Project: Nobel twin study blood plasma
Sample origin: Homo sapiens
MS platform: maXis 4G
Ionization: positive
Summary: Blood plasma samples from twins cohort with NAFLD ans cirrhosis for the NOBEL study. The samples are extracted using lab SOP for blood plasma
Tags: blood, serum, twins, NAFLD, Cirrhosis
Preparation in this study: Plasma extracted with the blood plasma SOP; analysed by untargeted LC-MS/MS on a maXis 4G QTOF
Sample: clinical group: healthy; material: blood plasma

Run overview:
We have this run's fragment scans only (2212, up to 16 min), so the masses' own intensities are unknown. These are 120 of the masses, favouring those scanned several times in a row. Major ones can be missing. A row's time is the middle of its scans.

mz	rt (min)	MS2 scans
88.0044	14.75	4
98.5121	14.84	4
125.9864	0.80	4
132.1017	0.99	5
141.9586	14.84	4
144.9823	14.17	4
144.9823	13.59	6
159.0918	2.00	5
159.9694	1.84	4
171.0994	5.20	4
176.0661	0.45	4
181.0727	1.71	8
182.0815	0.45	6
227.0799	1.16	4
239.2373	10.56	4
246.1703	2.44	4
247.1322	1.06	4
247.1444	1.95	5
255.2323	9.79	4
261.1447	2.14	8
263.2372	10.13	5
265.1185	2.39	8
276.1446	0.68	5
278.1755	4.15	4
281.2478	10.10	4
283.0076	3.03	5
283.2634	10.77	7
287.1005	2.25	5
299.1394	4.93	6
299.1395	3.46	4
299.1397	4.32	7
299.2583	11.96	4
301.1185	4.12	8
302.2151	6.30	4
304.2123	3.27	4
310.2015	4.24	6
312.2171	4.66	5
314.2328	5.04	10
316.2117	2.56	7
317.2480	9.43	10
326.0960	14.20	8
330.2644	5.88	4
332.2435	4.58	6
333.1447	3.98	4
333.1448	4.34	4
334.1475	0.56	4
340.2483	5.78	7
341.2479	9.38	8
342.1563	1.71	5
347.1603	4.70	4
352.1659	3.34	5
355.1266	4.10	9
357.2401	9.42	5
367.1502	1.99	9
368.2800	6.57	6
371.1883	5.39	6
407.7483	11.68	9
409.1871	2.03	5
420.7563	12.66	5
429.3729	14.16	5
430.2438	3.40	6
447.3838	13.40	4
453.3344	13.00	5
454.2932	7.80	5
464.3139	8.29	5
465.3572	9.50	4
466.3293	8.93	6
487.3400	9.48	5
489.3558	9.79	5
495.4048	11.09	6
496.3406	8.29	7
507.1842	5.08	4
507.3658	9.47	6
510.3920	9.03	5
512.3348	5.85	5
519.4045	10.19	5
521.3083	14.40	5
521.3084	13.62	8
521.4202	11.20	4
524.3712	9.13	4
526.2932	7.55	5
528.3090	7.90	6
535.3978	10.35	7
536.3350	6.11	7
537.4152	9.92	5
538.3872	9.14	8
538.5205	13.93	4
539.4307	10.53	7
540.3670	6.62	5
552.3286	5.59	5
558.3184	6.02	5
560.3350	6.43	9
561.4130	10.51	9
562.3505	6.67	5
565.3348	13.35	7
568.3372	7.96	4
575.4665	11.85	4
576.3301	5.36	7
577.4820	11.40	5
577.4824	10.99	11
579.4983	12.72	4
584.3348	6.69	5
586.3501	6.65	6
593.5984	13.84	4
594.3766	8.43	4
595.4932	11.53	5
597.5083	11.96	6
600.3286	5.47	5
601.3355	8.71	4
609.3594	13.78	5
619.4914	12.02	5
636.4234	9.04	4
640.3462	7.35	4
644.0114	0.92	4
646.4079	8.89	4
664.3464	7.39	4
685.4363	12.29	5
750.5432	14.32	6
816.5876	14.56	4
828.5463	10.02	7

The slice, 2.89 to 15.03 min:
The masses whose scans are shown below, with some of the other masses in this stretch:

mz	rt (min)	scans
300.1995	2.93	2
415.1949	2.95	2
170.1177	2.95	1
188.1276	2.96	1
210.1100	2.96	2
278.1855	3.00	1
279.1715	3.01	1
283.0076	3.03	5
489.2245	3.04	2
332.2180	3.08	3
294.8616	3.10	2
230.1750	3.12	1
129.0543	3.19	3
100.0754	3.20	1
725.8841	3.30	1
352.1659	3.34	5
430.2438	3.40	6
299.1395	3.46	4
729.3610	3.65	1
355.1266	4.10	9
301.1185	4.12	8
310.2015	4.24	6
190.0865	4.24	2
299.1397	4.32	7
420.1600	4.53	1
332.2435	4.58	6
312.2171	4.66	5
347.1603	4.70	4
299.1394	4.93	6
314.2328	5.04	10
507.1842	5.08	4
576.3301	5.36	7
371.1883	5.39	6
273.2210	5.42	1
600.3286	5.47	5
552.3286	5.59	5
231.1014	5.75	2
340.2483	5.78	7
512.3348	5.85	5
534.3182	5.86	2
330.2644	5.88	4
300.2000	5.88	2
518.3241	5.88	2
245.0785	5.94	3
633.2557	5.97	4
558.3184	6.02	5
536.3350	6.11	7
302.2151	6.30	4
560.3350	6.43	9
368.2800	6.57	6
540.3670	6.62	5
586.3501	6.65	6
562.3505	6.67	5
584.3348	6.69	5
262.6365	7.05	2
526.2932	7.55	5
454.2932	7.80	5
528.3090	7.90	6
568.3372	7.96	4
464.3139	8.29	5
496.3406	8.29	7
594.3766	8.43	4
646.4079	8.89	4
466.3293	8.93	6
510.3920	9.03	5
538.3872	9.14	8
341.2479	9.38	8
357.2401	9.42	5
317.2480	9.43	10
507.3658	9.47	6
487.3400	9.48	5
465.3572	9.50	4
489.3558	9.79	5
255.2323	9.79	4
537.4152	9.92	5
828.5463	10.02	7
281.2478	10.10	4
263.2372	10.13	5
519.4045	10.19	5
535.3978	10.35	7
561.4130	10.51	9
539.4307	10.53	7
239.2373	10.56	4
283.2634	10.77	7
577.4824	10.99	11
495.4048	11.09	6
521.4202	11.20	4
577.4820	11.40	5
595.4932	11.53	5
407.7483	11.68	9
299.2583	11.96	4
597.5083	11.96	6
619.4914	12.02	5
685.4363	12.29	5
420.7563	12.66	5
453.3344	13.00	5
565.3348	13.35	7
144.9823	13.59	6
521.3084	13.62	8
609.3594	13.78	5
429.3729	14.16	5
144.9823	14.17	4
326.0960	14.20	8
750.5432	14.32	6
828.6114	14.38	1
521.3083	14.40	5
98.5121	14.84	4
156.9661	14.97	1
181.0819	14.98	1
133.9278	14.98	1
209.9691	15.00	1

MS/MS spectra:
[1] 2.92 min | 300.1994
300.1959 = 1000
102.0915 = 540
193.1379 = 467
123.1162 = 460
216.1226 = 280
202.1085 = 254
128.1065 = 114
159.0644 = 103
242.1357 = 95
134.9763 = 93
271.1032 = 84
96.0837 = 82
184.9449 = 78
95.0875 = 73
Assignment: Low-mass fragments fit 123.1162 C9H15+, 102.0915 C5H12NO+. No confident formula. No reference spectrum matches.

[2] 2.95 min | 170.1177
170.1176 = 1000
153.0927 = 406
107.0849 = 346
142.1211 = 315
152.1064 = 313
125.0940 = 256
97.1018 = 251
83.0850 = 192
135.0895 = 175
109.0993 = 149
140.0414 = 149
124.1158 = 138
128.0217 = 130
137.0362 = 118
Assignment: Ion formula C9H16NO2+; adduct and structure open.

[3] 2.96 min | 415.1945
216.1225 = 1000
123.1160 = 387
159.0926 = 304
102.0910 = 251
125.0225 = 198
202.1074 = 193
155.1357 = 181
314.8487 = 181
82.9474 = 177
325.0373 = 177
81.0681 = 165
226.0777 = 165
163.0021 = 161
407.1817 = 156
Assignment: Low-mass fragments fit 102.0910 C5H12NO+. No confident formula. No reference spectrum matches.

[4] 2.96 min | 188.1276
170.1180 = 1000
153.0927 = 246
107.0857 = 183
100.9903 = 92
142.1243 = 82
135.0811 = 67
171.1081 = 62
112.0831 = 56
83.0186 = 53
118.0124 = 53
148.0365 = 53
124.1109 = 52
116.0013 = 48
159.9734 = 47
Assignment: C9H18NO3+; most likely C9H17NO3 as [M+H]+. No structure assigned. This scan alone may not settle the call.
Peak assignments:
  107.0857 C8H11+
  135.0811 C9H11O+ (2 H2O + NH3 lost)
  170.1180 C9H16NO2+ (H2O lost)
Candidates for C9H17NO3 [M+H]+, with the chance of each:
  8-amino-7-oxononanoic acid, CC(N)C(=O)CCCCCC(=O)O, p=0.25
  something else, p=0.75

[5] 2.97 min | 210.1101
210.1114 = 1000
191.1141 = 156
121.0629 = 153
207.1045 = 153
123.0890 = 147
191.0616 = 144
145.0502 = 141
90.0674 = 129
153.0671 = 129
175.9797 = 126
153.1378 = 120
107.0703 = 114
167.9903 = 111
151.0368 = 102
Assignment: Comes out with scan 4, and the two masses fit one molecule, C9H17NO3, as [M+H]+ there and [M+Na]+ here. That would make the ion C9H17NNaO3+.

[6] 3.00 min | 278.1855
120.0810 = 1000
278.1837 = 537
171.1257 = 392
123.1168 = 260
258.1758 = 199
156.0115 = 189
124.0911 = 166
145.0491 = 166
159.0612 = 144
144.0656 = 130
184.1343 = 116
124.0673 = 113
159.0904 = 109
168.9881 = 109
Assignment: Low-mass fragments fit 123.1168 C9H15+, 120.0810 C8H10N+. Commonly read as 120.0810 (phenylalanine immonium), though other structures fit. No confident formula. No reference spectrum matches.

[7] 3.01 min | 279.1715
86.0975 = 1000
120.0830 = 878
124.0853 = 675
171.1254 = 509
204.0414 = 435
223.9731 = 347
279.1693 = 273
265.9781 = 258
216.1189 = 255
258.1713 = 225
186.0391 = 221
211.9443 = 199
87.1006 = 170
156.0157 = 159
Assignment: Ion formula C15H23N2O3+; adduct and structure open. This scan alone may not settle the call. Much of the strong signal is not assigned to this ion.

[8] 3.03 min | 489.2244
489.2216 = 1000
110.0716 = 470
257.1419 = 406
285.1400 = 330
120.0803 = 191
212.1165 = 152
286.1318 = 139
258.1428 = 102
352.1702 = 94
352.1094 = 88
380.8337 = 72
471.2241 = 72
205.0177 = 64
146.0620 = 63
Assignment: Ion formula probably C26H29N6O4+.
Peak assignments:
  110.0716 C5H8N3+
  120.0803 C8H10N+
  212.1165 C10H16N2O3+•
  257.1419 C16H19NO2+•
  286.1318 C16H18N2O3+•
  489.2216 C26H29N6O4+ (precursor)

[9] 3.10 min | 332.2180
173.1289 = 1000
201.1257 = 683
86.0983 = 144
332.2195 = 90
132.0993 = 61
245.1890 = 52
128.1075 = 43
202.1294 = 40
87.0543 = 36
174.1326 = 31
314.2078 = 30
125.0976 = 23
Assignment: C15H30N3O5+; most likely C15H29N3O5 as [M+H]+. No structure assigned. Class: Carboxylic acids and derivatives.
Peak assignments:
  128.1075 C7H14NO+
  173.1289 C8H17N2O2+
  201.1257 C12H15N3+•
  332.2195 C15H30N3O5+ (precursor)
Candidates for C15H29N3O5 [M+H]+, with the chance of each:
  Ser-Leu-Leu, CC(C)CC(NC(=O)C(CC(C)C)NC(=O)C(N)CO)C(=O)O, p=0.23
  Ser-Leu-Ile, CCC(C)C(NC(=O)C(CC(C)C)NC(=O)C(N)CO)C(=O)O, p=0.09
  Ser-Ile-Leu, CCC(C)C(NC(=O)C(N)CO)C(=O)NC(CC(C)C)C(=O)O, p=0.07
  Ser-Ile-Ile, CCC(C)C(NC(=O)C(NC(=O)C(N)CO)C(C)CC)C(=O)O, p=0.05
  something else, p=0.56

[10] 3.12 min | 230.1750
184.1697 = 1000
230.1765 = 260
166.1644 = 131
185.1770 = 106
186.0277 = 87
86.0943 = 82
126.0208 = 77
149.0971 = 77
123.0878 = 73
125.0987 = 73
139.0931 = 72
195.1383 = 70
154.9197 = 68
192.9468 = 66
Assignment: C12H24NO3+; most likely C12H23NO3 as [M+H]+. No structure assigned.
Peak assignments:
  184.1697 C11H22NO+ (CH2O2 lost)
  195.1383 C12H19O2+ (H2O + NH3 lost)
  230.1765 C12H24NO3+ (precursor)

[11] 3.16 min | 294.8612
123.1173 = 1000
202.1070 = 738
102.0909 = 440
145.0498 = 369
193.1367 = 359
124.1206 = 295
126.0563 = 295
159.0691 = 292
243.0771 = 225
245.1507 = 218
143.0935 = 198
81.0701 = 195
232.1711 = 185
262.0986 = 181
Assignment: Low-mass fragments fit 81.0701 C6H9+. No confident formula. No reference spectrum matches.

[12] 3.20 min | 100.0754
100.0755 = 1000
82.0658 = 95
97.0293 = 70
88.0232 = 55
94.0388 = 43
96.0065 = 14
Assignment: Ion formula probably C5H10NO+. This scan alone may not settle the call.

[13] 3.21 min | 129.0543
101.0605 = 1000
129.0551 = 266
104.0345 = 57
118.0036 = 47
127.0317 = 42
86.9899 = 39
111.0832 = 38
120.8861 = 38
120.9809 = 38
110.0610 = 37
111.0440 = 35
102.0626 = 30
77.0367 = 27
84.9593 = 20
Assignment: C6H9O3+; most likely C6H8O3 as [M+H]+. No structure assigned. This scan alone may not settle the call.
Peak assignments:
  101.0605 C5H9O2+ (CO lost)
  129.0551 C6H9O3+ (precursor)
Candidates for C6H8O3 [M+H]+, with the chance of each:
  5-hydroxy-4-methoxypenta-2,4-dienal, COC(C=CC=O)=CO, p=0.06
  [(E)-4-oxopent-2-en-3-yl] formate, CC=C(OC=O)C(C)=O, p=0.03
  Furaneol, CC1=C(O)C(=O)C(C)O1, p=0.03
  something else, p=0.88

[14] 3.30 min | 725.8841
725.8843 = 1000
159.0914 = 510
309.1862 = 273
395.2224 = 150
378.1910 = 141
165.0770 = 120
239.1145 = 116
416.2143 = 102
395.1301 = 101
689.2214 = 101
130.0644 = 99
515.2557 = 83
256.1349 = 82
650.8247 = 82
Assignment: Low-mass fragments fit 159.0914 C10H11N2+. Commonly read as 159.0914 (tryptophan immonium), though other structures fit. No confident formula. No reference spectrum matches.

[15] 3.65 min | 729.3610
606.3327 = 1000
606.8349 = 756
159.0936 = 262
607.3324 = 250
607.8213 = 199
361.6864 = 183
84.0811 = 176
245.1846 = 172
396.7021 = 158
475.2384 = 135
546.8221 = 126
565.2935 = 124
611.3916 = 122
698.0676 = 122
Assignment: Low-mass fragments fit 84.0811 C5H10N+. Commonly read as 84.0811 (lysine or pipecolate immonium), though other structures fit. No confident formula. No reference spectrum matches.

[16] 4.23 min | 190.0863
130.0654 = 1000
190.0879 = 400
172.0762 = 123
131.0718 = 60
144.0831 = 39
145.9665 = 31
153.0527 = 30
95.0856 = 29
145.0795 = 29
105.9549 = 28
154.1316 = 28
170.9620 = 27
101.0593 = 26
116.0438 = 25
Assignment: C11H12NO2+; most likely C11H11NO2 as [M+H]+. No structure assigned.
Peak assignments:
  130.0654 C9H8N+ (C2H4O2 lost)
  172.0762 C11H10NO+ (H2O lost)
  190.0879 C11H12NO2+ (precursor)
Candidates for C11H11NO2 [M+H]+, with the chance of each:
  Indole-3-propionic acid, O=C(O)CCc1c[nH]c2ccccc12, p=0.17
  something else, p=0.83

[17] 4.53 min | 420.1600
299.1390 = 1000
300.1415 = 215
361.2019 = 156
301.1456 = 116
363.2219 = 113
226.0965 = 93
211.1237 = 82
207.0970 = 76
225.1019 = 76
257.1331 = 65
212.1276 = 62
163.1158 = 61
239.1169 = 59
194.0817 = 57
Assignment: Ion formula probably C20H26N3O5S+. This scan alone may not settle the call.
Peak assignments:
  163.1158 C8H19OS+
  194.0817 C10H12NO3+
  207.0970 C7H15N2O5+
  211.1237 C14H15N2+
  212.1276 C11H18NO3+
  225.1019 C14H13N2O+
  226.0965 C13H12N3O+
  239.1169 C15H15N2O+
  299.1390 C17H19N2O3+

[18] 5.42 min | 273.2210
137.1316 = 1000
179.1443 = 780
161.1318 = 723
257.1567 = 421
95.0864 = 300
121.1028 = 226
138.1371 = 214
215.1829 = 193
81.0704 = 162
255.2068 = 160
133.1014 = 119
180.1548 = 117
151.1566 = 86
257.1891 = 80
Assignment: Ion formula C19H29O+; adduct and structure open.
Peak assignments:
  81.0704 C6H9+
  95.0864 C7H11+
  133.1014 C10H13+
  137.1316 C10H17+
  161.1318 C12H17+
  257.1891 C18H25O+ (CH4 lost)

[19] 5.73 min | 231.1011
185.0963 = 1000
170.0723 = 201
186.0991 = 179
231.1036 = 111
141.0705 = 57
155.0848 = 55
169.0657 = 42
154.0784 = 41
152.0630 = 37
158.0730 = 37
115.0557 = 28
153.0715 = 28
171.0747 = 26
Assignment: C14H15O3+; most likely C14H14O3 as [M+H]+. No structure assigned. Class: Naphthalenes.
Peak assignments:
  141.0705 C11H9+ (C3H6O3 lost)
  155.0848 C12H11+ (C2H4O3 lost)
  169.0657 C12H9O+ (C2H6O2 lost)
  170.0723 C12H10O+•
  185.0963 C13H13O+ (CH2O2 lost)
  231.1036 C14H15O3+ (precursor)

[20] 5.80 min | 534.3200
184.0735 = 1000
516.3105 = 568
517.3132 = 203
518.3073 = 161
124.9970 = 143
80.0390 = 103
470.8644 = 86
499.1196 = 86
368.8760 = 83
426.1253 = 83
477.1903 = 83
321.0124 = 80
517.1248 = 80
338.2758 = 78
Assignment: A weak lead: PC 18:2, C26H48NO8P, [M+H]+.
Peak assignments:
  184.0735 C5H15NO4P+
  516.3105 C26H47NO7P+ (H2O lost)

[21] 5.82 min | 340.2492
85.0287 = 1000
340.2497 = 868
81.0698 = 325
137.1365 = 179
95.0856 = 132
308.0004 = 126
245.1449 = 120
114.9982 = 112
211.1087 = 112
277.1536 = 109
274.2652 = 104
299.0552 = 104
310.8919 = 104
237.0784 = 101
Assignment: Ion formula probably C19H34NO4+. Class: Fatty Acyls.
Peak assignments:
  81.0698 C6H9+
  85.0287 C4H5O2+
  95.0856 C7H11+
  340.2497 C19H34NO4+ (precursor)

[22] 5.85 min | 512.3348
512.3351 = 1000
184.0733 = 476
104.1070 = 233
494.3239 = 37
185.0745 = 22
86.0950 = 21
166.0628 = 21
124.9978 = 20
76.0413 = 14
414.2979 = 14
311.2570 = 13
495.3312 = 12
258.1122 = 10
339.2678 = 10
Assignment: A weak lead: LPC 16:0;O, C24H50NO8P, [M+H]+.
Peak assignments:
  104.1070 C5H14NO+
  166.0628 C5H13NO3P+
  184.0733 C5H15NO4P+
  494.3239 C24H49NO7P+ (H2O lost)
  512.3351 C24H51NO8P+ (precursor)

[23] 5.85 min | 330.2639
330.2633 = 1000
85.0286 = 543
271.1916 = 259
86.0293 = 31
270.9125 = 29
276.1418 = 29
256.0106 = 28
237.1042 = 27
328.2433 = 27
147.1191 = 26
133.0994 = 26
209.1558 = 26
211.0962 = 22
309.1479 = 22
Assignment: Ion formula C18H36NO4+; adduct and structure open. This scan alone may not settle the call.
Peak assignments:
  85.0286 C4H5O2+
  330.2633 C18H36NO4+ (precursor)

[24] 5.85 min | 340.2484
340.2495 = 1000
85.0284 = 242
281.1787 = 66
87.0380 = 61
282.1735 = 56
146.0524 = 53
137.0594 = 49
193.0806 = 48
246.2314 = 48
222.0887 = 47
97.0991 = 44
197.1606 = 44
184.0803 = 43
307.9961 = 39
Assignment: Ion formula C19H34NO4+; adduct and structure open.

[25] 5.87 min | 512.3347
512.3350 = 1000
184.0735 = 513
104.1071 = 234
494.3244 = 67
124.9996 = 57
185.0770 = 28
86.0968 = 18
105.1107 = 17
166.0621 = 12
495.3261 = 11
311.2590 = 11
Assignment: A weak lead: LPC 16:0;O, C24H50NO8P, [M+H]+.
Peak assignments:
  104.1071 C5H14NO+
  124.9996 C2H6O4P+
  184.0735 C5H15NO4P+
  494.3244 C24H49NO7P+ (H2O lost)
  512.3350 C24H51NO8P+ (precursor)

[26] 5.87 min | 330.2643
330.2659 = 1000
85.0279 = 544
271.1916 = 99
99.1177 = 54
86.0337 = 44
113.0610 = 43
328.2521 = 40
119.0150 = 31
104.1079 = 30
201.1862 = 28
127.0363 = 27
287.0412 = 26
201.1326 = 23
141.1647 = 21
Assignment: Ion formula C18H36NO4+; adduct and structure open. This scan alone may not settle the call.
Peak assignments:
  85.0279 C4H5O2+
  99.1177 C7H15+
  104.1079 C5H14NO+
  330.2659 C18H36NO4+ (precursor)

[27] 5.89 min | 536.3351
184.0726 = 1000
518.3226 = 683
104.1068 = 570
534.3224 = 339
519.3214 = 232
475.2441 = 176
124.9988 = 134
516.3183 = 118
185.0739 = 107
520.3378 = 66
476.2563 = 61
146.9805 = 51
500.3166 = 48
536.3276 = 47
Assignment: C26H51NO8P+; most likely C26H50NO8P as [M+H]+. No structure assigned. Class: Glycerophospholipids.
Peak assignments:
  104.1068 C5H14NO+
  184.0726 C5H15NO4P+
  518.3226 C26H49NO7P+ (H2O lost)

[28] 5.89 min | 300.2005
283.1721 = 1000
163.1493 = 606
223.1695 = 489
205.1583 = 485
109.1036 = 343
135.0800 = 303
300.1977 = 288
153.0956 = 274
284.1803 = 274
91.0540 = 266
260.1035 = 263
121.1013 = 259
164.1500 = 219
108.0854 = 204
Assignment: Ion formula probably C16H30NO2S+. This scan alone may not settle the call.
Peak assignments:
  91.0540 C7H7+
  121.1013 C9H13+
  135.0800 C9H11O+
  205.1583 C14H21O+
  223.1695 C14H23O2+ (C2H7NS lost)
  283.1721 C16H27O2S+ (NH3 lost)
  300.1977 C16H30NO2S+ (precursor)

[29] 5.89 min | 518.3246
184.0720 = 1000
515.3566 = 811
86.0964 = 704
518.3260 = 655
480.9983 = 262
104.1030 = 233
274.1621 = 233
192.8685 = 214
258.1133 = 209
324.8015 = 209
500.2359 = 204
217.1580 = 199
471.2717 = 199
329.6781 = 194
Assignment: C26H49NO7P+; most likely C26H48NO7P as [M+H]+. No structure assigned.

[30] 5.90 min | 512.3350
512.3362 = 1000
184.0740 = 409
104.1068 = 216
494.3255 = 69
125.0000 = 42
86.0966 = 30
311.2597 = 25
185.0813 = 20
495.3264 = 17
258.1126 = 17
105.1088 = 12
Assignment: A weak lead: LPC 16:0;O, C24H50NO8P, [M+H]+.
Peak assignments:
  86.0966 C5H12N+
  104.1068 C5H14NO+
  125.0000 C2H6O4P+
  184.0740 C5H15NO4P+
  185.0813 C9H13O4+
  494.3255 C24H49NO7P+ (H2O lost)
  512.3362 C24H51NO8P+ (precursor)

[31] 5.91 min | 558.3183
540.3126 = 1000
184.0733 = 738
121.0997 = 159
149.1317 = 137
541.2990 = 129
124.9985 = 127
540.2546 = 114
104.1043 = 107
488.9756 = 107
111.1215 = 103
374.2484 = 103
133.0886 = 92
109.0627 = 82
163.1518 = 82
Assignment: Ion formula C28H49NO8P+; adduct and structure open. This scan alone may not settle the call.

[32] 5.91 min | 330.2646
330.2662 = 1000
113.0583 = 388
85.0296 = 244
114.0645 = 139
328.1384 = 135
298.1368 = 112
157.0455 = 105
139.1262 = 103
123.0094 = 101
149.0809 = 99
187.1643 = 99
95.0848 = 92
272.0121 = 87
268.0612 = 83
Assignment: Low-mass fragments fit 149.0809 C6H13O4+. No confident formula. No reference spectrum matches.

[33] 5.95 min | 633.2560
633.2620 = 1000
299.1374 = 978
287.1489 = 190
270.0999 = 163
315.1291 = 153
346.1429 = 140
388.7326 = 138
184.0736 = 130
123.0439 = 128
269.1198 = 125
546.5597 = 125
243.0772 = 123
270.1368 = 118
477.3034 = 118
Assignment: Low-mass fragments fit 123.0439 C7H7O2+. No confident formula. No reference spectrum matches.

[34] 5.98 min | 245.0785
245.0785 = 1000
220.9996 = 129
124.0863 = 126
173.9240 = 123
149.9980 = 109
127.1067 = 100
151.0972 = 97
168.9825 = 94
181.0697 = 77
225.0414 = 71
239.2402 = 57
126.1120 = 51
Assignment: Ion formula probably C12H14NaO4+. This scan alone may not settle the call.

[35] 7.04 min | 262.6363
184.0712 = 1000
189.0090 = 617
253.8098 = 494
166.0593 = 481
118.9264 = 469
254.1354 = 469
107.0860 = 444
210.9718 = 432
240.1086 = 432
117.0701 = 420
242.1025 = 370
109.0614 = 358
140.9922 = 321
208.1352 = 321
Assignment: No confident formula. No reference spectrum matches.

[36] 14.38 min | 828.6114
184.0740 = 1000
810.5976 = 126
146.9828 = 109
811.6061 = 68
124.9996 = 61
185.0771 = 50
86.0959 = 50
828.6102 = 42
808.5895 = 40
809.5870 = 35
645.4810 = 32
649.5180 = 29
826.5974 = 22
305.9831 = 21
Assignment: Ion formula probably C46H87NO9P+. This ion alone may not settle the call.
Peak assignments:
  86.0959 C5H12N+
  124.9996 C2H6O4P+
  184.0740 C5H15NO4P+
  810.5976 C46H85NO8P+ (H2O lost)
  828.6102 C46H87NO9P+ (precursor)

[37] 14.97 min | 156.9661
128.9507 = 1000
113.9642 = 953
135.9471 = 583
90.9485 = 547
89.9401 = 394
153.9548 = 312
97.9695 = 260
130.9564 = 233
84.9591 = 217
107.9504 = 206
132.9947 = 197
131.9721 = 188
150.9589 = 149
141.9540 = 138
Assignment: Reads as inorganic or metal-containing ion.

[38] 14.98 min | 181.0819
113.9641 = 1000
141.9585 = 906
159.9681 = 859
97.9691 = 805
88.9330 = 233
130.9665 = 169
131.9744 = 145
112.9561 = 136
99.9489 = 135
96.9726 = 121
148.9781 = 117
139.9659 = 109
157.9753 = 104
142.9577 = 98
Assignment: Reads as inorganic or metal-containing ion.

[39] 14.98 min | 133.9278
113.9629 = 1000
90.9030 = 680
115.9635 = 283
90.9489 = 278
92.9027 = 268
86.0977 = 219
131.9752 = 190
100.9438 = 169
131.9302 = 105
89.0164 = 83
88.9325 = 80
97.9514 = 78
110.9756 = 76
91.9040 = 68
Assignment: Reads as inorganic or metal-containing ion.

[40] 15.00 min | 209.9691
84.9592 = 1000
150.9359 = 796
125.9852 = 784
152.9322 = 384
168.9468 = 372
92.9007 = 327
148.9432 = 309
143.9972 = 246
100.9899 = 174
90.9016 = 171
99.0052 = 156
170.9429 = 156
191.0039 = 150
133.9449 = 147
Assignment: Reads as inorganic or metal-containing ion.

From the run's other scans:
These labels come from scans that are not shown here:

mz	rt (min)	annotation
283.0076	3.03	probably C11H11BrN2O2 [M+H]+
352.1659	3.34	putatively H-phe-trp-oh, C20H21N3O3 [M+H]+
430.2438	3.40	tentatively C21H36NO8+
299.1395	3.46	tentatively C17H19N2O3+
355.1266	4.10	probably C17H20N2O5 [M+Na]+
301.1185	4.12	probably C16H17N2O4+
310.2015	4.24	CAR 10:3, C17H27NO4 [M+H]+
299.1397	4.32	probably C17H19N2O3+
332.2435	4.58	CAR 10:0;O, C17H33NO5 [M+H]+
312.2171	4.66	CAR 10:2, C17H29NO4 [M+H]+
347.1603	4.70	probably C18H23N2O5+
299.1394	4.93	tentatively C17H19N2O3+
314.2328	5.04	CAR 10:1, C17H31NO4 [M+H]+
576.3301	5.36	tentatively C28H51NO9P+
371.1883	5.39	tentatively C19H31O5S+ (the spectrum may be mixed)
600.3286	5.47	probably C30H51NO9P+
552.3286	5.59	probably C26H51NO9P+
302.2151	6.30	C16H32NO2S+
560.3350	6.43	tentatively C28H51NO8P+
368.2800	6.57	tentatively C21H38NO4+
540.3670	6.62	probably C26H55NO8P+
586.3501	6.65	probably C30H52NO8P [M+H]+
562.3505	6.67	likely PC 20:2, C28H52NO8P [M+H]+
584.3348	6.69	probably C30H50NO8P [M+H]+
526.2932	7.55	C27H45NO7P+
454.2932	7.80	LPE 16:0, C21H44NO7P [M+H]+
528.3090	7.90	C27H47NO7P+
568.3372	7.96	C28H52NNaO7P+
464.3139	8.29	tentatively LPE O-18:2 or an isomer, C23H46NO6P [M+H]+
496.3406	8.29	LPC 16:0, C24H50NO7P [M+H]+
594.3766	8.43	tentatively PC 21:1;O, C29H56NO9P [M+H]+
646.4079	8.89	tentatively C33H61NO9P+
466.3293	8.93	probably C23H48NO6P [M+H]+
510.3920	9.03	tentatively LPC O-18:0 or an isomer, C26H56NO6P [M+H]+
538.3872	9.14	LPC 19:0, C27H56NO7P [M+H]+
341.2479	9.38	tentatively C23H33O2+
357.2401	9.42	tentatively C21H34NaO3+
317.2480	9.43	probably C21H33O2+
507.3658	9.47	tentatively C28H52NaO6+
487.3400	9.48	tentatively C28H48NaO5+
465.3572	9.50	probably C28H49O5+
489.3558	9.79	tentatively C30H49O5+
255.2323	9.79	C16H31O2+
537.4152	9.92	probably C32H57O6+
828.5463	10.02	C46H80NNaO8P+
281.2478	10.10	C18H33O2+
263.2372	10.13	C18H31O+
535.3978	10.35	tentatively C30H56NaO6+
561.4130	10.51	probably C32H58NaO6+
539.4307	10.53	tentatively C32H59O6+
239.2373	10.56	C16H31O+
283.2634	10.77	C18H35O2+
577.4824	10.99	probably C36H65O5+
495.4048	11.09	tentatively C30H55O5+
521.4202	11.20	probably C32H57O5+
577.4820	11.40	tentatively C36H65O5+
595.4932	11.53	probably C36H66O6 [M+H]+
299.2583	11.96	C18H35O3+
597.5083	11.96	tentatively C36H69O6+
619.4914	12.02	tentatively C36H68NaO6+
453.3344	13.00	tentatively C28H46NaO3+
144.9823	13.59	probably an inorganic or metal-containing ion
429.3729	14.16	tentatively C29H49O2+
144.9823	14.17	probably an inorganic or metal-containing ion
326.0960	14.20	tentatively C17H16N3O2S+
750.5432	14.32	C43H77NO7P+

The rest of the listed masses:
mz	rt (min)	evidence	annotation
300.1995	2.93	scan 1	not assigned
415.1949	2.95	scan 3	not assigned
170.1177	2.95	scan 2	probably C9H16NO2+
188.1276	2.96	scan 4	probably C9H17NO3 [M+H]+
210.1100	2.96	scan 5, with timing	probably [M+Na]+ of the molecule that gives 188.1276 (C9H17NO3)
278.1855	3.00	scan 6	not assigned
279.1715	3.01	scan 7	probably C15H23N2O3+ (the spectrum may be mixed)
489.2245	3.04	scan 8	tentatively C26H29N6O4+
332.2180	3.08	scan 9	probably C15H29N3O5 [M+H]+
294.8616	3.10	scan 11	not assigned
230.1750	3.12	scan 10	probably C12H23NO3 [M+H]+
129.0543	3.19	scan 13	probably C6H8O3 [M+H]+
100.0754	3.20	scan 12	tentatively C5H10NO+
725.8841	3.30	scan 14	not assigned
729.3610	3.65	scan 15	not assigned
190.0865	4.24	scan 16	probably C11H11NO2 [M+H]+
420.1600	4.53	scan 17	tentatively C20H26N3O5S+
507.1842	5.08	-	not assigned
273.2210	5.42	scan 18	C19H29O+
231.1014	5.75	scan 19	probably C14H14O3 [M+H]+
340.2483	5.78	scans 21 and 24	tentatively C19H34NO4+
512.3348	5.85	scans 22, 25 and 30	tentatively LPC 16:0;O, C24H50NO8P [M+H]+
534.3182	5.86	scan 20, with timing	tentatively PC 18:2, C26H48NO8P [M+H]+, though it may just be [M+Na]+ of the molecule that gives 512.3348 (tentatively LPC 16:0;O)
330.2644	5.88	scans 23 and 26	probably C18H36NO4+
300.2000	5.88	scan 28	tentatively C16H30NO2S+
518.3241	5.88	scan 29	probably C26H48NO7P [M+H]+
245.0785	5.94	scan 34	tentatively C12H14NaO4+
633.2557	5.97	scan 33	not assigned
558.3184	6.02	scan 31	probably C28H49NO8P+
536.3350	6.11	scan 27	probably C26H50NO8P [M+H]+
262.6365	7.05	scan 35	not assigned
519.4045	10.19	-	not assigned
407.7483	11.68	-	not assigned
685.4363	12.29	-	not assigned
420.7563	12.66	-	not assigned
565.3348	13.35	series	likely an ethoxylated polymer, in a series with steps of C2H4O
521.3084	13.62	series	likely an ethoxylated polymer, in a series with steps of C2H4O
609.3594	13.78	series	likely an ethoxylated polymer, in a series with steps of C2H4O
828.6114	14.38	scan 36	tentatively C46H87NO9P+
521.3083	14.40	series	likely an ethoxylated polymer, in a series with steps of C2H4O
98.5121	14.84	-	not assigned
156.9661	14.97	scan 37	probably an inorganic or metal-containing ion
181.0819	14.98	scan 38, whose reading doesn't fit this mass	not assigned
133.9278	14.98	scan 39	probably an inorganic or metal-containing ion
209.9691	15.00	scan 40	probably an inorganic or metal-containing ion

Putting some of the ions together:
- At 2.96 min, 2 masses probably come from one molecule, C9H17NO3: 188.1276 [M+H]+ and 210.1100 [M+Na]+.